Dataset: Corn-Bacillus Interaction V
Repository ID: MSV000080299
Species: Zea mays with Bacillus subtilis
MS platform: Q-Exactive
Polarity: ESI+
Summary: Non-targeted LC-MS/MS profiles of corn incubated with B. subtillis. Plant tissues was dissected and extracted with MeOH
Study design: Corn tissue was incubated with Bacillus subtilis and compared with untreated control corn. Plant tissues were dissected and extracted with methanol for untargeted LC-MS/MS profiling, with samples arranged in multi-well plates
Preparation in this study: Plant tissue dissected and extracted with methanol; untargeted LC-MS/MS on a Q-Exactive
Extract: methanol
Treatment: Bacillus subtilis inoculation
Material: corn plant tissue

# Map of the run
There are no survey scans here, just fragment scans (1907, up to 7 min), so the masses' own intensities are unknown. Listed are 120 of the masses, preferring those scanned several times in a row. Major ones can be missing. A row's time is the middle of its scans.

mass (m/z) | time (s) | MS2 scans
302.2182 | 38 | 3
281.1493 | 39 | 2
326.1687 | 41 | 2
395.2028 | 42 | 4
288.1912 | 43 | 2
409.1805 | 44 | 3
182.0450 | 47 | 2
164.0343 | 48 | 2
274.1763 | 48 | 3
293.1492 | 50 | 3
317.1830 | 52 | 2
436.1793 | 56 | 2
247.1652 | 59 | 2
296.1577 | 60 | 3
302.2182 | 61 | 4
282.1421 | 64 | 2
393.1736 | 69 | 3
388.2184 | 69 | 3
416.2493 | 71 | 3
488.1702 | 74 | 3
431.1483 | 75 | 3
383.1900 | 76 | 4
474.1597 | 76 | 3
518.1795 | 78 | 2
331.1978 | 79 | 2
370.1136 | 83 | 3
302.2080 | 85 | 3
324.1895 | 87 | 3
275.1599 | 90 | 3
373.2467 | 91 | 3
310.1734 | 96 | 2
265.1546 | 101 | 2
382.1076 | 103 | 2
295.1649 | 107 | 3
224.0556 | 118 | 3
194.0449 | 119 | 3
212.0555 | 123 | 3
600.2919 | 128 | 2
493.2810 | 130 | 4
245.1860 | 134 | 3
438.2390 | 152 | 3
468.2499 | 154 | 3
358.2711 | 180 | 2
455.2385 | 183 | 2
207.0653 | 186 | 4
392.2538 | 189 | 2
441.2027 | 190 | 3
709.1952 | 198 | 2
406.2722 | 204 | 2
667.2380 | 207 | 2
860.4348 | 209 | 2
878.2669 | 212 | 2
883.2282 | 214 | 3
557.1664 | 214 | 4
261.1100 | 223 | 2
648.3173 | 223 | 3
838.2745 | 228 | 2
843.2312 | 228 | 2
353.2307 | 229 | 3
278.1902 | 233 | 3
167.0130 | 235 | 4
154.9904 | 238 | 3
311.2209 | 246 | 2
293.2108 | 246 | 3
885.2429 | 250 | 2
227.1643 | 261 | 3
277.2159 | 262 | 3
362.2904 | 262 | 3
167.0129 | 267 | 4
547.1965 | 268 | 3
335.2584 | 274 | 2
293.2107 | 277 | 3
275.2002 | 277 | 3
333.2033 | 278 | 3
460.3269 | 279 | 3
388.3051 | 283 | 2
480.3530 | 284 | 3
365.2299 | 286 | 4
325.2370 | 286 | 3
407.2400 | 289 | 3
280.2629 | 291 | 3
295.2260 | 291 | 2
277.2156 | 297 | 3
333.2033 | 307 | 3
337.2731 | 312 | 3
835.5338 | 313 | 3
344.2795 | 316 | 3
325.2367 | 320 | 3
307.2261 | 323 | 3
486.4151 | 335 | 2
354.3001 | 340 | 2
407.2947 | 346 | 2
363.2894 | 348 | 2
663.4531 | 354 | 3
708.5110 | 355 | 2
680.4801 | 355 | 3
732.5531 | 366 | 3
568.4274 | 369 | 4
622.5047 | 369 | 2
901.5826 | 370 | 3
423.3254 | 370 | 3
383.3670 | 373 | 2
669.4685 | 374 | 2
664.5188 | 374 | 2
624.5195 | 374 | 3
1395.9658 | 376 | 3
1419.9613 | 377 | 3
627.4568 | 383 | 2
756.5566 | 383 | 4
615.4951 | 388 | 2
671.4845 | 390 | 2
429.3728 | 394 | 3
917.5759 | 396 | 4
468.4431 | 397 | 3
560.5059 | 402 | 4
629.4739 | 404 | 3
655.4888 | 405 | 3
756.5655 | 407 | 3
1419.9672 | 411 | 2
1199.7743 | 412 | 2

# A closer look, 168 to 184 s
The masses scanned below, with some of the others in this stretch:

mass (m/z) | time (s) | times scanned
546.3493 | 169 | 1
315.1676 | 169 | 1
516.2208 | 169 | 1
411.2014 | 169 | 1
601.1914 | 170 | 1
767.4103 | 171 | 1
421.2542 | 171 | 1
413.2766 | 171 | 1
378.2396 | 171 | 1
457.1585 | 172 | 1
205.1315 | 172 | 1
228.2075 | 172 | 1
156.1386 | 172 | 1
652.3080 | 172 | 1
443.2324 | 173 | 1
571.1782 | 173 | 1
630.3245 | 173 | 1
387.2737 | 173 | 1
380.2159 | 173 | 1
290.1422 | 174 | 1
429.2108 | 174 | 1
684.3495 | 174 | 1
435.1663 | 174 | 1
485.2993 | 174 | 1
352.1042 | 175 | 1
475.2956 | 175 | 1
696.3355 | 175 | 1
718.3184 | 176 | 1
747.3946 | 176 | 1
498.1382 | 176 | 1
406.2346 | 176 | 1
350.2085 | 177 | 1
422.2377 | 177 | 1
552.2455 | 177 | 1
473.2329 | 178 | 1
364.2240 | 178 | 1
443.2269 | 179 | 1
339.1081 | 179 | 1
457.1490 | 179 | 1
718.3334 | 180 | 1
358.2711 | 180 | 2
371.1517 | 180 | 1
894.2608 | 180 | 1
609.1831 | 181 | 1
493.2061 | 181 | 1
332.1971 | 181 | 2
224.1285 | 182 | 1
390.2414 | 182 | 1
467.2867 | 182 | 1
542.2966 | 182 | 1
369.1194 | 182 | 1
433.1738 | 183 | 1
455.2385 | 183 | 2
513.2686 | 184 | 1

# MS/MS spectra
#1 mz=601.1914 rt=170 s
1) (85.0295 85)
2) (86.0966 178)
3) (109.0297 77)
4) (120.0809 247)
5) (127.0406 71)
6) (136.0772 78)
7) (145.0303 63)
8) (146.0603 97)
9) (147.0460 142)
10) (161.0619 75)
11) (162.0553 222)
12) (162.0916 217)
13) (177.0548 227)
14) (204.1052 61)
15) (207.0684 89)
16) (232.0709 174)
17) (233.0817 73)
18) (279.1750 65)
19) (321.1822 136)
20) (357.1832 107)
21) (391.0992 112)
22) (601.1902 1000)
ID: Fragments with one fitting formula: 120.0809 C8H10N+, 86.0966 C5H12N+. Often a marker: 120.0809 (phenylalanine immonium), 86.0966 (leucine or isoleucine immonium); isomers are possible.

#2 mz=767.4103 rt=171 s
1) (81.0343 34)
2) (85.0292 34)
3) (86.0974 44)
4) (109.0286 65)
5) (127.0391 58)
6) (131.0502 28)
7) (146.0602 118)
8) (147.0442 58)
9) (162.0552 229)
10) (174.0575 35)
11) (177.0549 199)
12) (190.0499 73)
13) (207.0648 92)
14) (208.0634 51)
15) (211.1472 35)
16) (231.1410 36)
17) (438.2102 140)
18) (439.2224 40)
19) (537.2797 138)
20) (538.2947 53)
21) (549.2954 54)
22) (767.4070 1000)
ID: Fragments with one fitting formula: 109.0286 C6H5O2+, 86.0974 C5H12N+, 85.0292 C4H5O2+, 81.0343 C5H5O+. Often a marker: 86.0974 (leucine or isoleucine immonium); isomers are possible.

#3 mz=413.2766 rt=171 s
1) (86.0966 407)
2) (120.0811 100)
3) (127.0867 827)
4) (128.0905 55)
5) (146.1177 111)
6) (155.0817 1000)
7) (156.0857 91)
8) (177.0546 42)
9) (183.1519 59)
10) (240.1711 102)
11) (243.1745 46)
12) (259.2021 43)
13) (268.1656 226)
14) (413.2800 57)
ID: Tentative composition C20H37N4O5+. Confidence 0.58.
Fragment ions: 413.2800 C20H37N4O5+ (precursor); 268.1656 C13H22N3O3+; 259.2021 C13H27N2O3+; 243.1745 C17H23O+; 240.1711 C12H22N3O2+; 177.0546 C10H9O3+; 155.0817 C7H11N2O2+; 146.1177 C7H16NO2+; 127.0867 C6H11N2O+; 120.0811 C8H10N+; 86.0966 C5H12N+

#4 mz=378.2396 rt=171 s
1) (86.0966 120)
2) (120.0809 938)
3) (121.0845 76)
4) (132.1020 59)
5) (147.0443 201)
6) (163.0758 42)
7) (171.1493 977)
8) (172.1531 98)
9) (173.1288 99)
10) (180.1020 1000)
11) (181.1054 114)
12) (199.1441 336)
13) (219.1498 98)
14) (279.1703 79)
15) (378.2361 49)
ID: Ion C20H32N3O4+, likely [M+H]+ of C20H31N3O4; structure open. Confidence 0.97. Class: Polypeptides.
Fragment ions: 378.2361 C20H32N3O4+ (precursor); 279.1703 C15H23N2O3+ loss of C5H9NO; 219.1498 C13H19N2O+; 199.1441 C10H19N2O2+; 180.1020 C10H14NO2+; 173.1288 C8H17N2O2+; 171.1493 C9H19N2O+; 163.0758 C10H11O2+; 147.0443 C9H7O2+; 132.1020 C6H14NO2+; 120.0809 C8H10N+; 86.0966 C5H12N+
Chance of each structure for C20H31N3O4 [M+H]+: COC(=O)C(Cc1ccccc1)NC(=O)C(NC(=O)C(N)C(C)C)C(C)C (in silico) 0.21; none of these 0.79

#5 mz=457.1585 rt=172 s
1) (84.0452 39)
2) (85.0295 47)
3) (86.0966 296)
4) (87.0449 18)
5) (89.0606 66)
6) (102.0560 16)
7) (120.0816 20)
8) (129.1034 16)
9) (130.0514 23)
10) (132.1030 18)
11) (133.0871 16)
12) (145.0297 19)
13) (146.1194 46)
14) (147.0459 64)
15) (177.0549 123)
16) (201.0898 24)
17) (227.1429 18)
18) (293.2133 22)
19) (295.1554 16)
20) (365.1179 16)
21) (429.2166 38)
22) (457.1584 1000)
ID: Ion C21H26N2NaO8+, likely [M+Na]+ of C21H26N2O8; structure open. This ion alone may not settle the call. Confidence 0.79.
Fragment ions: 457.1584 C21H26N2NaO8+ (precursor); 295.1554 C16H23O5+; 227.1429 C16H19O+; 177.0549 C10H9O3+; 120.0816 C8H10N+; 102.0560 C4H8NO2+; 89.0606 C4H9O2+; 87.0449 C4H7O2+; 86.0966 C5H12N+; 84.0452 C4H6NO+

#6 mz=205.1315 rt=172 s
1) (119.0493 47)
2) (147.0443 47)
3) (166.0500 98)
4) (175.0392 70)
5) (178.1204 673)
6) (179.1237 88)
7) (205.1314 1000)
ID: Tentative composition C10H18N2NaO+. Confidence 0.64.
Fragment ions: 205.1314 C10H18N2NaO+ (precursor); 178.1204 C9H17NNaO+ loss of HCN

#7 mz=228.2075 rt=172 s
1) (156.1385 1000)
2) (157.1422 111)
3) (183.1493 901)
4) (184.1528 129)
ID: Tentative composition C12H26N3O+. A better scan would help confirm this. Confidence 0.76.
Fragment ions: 183.1493 C10H19N2O+ loss of C2H7N; 156.1385 C9H18NO+ loss of C3H8N2

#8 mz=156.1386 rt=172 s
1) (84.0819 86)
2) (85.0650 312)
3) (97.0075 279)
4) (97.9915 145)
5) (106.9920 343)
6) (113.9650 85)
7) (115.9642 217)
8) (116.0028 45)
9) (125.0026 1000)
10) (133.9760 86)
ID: Ion formula C9H18NO+; adduct and structure open. May be an in-source fragment. Much of the strong signal is not assigned to this ion.

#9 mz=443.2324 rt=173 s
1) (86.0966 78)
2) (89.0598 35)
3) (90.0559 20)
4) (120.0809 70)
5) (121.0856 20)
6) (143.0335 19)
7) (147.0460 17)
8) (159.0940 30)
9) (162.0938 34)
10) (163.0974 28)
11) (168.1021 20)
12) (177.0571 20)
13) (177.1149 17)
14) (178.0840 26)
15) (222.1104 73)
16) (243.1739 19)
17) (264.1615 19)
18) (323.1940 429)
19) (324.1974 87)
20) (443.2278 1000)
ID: Fragments with one fitting formula: 120.0809 C8H10N+, 89.0598 C4H9O2+, 86.0966 C5H12N+. Often a marker: 120.0809 (phenylalanine immonium), 86.0966 (leucine or isoleucine immonium); isomers are possible.

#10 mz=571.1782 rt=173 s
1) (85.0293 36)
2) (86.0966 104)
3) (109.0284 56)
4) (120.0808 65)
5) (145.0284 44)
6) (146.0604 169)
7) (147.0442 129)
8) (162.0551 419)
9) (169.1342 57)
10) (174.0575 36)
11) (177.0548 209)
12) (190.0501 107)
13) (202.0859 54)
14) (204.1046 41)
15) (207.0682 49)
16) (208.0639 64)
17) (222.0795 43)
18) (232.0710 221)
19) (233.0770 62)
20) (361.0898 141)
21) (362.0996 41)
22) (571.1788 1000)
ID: Fragments with one fitting formula: 169.1342 C9H17N2O+, 120.0808 C8H10N+, 86.0966 C5H12N+, 85.0293 C4H5O2+. Often a marker: 120.0808 (phenylalanine immonium), 86.0966 (leucine or isoleucine immonium); isomers are possible.

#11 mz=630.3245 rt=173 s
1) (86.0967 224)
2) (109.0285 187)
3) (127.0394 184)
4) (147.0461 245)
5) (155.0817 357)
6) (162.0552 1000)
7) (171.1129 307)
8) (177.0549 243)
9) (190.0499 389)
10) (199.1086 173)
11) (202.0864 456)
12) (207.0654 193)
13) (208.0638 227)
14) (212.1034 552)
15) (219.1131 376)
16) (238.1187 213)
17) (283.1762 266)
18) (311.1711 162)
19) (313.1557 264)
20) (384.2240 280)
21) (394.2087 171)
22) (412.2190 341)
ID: Fragments with one fitting formula: 127.0394 C6H7O3+, 86.0967 C5H12N+. Often a marker: 86.0967 (leucine or isoleucine immonium); isomers are possible.

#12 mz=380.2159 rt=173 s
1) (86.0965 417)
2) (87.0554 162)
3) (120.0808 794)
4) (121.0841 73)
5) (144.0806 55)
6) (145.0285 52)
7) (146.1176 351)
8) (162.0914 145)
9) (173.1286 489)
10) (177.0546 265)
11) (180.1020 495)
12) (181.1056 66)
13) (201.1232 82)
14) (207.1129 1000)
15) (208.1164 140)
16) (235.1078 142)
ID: Ion C19H30N3O5+, likely [M+H]+ of C19H29N3O5; structure open. Confidence 0.96.
Fragment ions: 235.1078 C12H15N2O3+; 207.1129 C11H15N2O2+; 201.1232 C9H17N2O3+; 180.1020 C10H14NO2+; 177.0546 C10H9O3+; 173.1286 C8H17N2O2+; 162.0914 C10H12NO+; 146.1176 C7H16NO2+; 145.0285 C9H5O2+; 144.0806 C10H10N+; 120.0808 C8H10N+; 87.0554 C3H7N2O+; 86.0965 C5H12N+
Chance of each structure for C19H29N3O5 [M+H]+: COC(=O)C(CC(C)C)NC(=O)C(Cc1ccccc1)NC(=O)C(N)CO (in silico) 0.14; CCC(C)C(NC(=O)C(Cc1ccccc1)NC(=O)C(N)CO)C(=O)OC (in silico) 0.09; none of these 0.77

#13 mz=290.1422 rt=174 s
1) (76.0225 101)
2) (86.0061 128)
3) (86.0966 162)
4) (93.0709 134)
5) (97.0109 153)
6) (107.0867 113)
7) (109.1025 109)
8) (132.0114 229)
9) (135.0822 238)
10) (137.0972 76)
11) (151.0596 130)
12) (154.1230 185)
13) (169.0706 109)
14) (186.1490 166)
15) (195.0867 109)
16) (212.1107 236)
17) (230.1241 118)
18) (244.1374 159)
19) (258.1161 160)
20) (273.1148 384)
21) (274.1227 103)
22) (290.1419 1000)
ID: Ion C13H24NO4S+, likely [M+H]+ of C13H23NO4S; structure open. Confidence 0.94.
Fragment ions: 290.1419 C13H24NO4S+ (precursor); 273.1148 C13H21O4S+ loss of NH3; 258.1161 C12H20NO3S+ loss of CH4O; 244.1374 C12H22NO2S+ loss of CH2O2; 212.1107 C11H18NOS+ loss of C2H6O3; 186.1490 C10H20NO2+; 154.1230 C9H16NO+; 132.0114 C4H6NO2S+; 97.0109 C5H5S+; 93.0709 C7H9+; 86.0966 C5H12N+; 86.0061 C3H4NS+; 76.0225 C2H6NS+
Chance of each structure for C13H23NO4S [M+H]+: COC(=O)CCCCCCCC1NC(C(=O)O)CS1 (in silico) 0.19; none of these 0.81

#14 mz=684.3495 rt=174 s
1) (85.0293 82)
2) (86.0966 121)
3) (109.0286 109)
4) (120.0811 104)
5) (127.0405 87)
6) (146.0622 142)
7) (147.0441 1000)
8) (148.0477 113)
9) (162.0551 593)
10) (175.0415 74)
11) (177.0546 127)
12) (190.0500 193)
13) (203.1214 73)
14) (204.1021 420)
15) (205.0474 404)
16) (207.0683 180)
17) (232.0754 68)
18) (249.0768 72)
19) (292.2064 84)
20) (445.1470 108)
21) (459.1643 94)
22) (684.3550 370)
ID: Fragments with one fitting formula: 120.0811 C8H10N+, 86.0966 C5H12N+, 85.0293 C4H5O2+.

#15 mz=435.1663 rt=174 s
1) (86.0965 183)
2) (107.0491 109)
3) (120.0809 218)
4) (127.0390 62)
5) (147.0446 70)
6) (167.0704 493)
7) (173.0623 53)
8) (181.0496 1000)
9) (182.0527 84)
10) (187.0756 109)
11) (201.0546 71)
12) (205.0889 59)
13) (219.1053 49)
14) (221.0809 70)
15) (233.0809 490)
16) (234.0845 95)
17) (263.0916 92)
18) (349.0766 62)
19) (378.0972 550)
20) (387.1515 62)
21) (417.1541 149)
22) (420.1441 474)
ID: Neutral losses: H2O to 417.1541. Fragments with one fitting formula: 120.0809 C8H10N+, 86.0965 C5H12N+. Often a marker: 120.0809 (phenylalanine immonium), 86.0965 (leucine or isoleucine immonium); isomers are possible. Tentative formulas, best first: C23H23N4O5+ 0.40.

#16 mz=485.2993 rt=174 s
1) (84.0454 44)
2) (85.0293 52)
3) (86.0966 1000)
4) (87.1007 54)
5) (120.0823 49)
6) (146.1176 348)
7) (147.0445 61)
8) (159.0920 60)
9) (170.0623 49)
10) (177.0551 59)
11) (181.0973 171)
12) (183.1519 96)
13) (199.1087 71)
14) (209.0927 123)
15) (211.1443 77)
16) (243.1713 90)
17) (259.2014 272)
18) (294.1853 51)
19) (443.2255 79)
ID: Fragments with one fitting formula: 159.0920 C10H11N2+, 86.0966 C5H12N+, 85.0293 C4H5O2+. Often a marker: 86.0966 (leucine or isoleucine immonium); isomers are possible.

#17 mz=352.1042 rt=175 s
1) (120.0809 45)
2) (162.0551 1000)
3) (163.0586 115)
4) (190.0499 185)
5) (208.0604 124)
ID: Tentative formulas, best first: C13H22NO8S+ 0.12.

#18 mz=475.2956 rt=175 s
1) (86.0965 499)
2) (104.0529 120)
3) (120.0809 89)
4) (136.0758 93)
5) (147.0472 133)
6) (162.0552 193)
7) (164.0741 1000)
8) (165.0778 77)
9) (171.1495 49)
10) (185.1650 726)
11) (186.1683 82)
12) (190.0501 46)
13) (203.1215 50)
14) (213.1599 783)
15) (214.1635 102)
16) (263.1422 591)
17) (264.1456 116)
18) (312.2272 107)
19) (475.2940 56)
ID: Fragments with one fitting formula: 120.0809 C8H10N+, 86.0965 C5H12N+. Often a marker: 86.0965 (leucine or isoleucine immonium); isomers are possible.

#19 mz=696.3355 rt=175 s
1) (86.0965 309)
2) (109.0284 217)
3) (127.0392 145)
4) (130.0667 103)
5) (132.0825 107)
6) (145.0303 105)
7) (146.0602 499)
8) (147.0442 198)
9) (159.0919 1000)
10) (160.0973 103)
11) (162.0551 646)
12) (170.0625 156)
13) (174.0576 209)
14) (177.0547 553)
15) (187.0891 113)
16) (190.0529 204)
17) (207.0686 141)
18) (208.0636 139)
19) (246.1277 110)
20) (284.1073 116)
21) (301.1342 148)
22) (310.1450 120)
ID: Fragments with one fitting formula: 159.0919 C10H11N2+, 86.0965 C5H12N+. Often a marker: 159.0919 (tryptophan immonium), 86.0965 (leucine or isoleucine immonium); isomers are possible.

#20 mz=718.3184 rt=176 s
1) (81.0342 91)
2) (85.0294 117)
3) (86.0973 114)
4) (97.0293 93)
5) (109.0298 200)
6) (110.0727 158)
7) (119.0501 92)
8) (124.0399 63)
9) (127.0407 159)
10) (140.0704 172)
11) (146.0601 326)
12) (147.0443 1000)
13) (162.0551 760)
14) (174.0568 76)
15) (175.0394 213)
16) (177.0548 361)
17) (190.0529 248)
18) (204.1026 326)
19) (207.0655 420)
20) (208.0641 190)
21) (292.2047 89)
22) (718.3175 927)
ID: Fragments with one fitting formula: 124.0399 C6H6NO2+, 97.0293 C5H5O2+, 86.0973 C5H12N+, 85.0294 C4H5O2+, 81.0342 C5H5O+.

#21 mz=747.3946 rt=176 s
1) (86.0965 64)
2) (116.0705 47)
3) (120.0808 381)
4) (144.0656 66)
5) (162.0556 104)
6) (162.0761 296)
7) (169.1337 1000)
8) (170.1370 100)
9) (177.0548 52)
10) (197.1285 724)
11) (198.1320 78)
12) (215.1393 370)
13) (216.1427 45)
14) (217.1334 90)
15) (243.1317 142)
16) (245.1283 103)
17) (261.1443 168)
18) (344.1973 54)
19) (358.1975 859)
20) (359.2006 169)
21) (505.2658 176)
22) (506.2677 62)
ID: Fragments with one fitting formula: 144.0656 C6H10NO3+, 120.0808 C8H10N+, 86.0965 C5H12N+. Often a marker: 120.0808 (phenylalanine immonium); isomers are possible.

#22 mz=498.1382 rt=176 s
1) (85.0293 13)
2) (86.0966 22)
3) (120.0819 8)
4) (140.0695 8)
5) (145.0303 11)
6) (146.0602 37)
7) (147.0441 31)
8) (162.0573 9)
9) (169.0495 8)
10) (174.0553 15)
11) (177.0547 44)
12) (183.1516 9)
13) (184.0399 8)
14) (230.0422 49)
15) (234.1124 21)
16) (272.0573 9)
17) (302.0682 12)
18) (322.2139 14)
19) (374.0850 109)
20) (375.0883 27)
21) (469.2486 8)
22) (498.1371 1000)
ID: Fragments with one fitting formula: 86.0966 C5H12N+, 85.0293 C4H5O2+. Often a marker: 86.0966 (leucine or isoleucine immonium); isomers are possible.

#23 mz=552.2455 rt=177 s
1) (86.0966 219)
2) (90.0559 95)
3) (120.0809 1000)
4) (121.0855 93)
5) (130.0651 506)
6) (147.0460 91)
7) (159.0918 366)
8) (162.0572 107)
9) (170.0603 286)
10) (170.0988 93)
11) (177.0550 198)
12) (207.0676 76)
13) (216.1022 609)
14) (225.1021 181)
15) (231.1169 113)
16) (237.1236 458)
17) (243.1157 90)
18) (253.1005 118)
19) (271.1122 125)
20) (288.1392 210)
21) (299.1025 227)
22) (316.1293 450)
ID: Tentative composition C28H34N5O7+. Confidence 0.83.
Fragment ions: 316.1293 C16H18N3O4+; 299.1025 C16H15N2O4+; 288.1392 C20H18NO+; 271.1122 C20H15O+; 253.1005 C20H13+; 243.1157 C19H15+; 237.1236 C12H17N2O3+; 231.1169 C18H15+; 225.1021 C14H13N2O+; 216.1022 C13H14NO2+; 177.0550 C10H9O3+; 170.0603 C11H8NO+; 159.0918 C10H11N2+; 130.0651 C9H8N+; 120.0809 C8H10N+; 90.0559 C3H8NO2+; 86.0966 C5H12N+

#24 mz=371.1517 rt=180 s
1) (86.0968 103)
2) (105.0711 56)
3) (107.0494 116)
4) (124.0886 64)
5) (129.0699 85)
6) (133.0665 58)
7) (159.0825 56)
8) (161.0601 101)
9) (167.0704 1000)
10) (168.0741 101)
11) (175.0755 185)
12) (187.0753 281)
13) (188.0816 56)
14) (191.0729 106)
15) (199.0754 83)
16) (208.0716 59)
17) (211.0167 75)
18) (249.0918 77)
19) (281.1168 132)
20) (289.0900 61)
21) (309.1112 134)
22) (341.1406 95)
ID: Fragments with one fitting formula: 129.0699 C10H9+, 107.0494 C7H7O+, 86.0968 C5H12N+.

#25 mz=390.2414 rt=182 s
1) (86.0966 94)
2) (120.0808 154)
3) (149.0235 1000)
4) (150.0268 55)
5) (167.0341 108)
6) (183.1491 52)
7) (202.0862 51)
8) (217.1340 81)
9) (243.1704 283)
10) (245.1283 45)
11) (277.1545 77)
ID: Fragments with one fitting formula: 120.0808 C8H10N+, 86.0966 C5H12N+. Often a marker: 120.0808 (phenylalanine immonium); isomers are possible.

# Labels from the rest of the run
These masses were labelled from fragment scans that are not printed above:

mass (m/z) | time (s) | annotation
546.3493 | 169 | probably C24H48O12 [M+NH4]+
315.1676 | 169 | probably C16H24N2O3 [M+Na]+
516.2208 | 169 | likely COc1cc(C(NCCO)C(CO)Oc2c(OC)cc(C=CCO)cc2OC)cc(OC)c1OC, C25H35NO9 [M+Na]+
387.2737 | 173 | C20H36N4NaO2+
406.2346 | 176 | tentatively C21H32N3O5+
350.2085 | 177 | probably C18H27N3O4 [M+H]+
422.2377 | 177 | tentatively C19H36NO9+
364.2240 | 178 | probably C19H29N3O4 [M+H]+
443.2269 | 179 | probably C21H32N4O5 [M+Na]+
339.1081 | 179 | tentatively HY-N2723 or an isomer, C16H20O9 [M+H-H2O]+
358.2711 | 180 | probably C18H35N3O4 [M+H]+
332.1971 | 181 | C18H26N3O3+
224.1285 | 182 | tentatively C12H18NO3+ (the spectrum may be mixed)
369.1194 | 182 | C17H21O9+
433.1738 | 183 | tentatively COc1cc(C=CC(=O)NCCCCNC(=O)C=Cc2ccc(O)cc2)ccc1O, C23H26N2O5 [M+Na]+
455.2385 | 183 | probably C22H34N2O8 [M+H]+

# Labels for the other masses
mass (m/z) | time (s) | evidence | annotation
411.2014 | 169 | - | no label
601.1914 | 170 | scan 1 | no label
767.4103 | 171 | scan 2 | no label
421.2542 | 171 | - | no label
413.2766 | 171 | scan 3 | tentatively C20H37N4O5+
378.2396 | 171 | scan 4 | probably C20H31N3O4 [M+H]+
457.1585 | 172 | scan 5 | probably C21H26N2O8 [M+Na]+
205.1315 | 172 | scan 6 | tentatively C10H18N2NaO+
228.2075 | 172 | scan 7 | tentatively C12H26N3O+
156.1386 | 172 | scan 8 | probably C9H18NO+ (the spectrum may be mixed)
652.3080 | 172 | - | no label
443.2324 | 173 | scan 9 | no label
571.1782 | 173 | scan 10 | no label
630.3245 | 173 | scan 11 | no label
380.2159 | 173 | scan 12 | probably C19H29N3O5 [M+H]+
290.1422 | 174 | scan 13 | probably C13H23NO4S [M+H]+
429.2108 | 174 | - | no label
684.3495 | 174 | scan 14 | no label
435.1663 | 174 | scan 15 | no label
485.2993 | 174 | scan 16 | no label
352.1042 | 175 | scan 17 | no label
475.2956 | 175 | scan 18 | no label
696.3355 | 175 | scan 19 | no label
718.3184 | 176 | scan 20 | no label
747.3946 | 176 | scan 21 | no label
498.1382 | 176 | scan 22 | no label
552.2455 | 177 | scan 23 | tentatively C28H34N5O7+
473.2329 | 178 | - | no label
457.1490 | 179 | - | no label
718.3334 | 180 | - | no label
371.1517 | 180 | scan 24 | no label
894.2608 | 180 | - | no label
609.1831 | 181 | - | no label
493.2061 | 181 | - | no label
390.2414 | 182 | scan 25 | no label
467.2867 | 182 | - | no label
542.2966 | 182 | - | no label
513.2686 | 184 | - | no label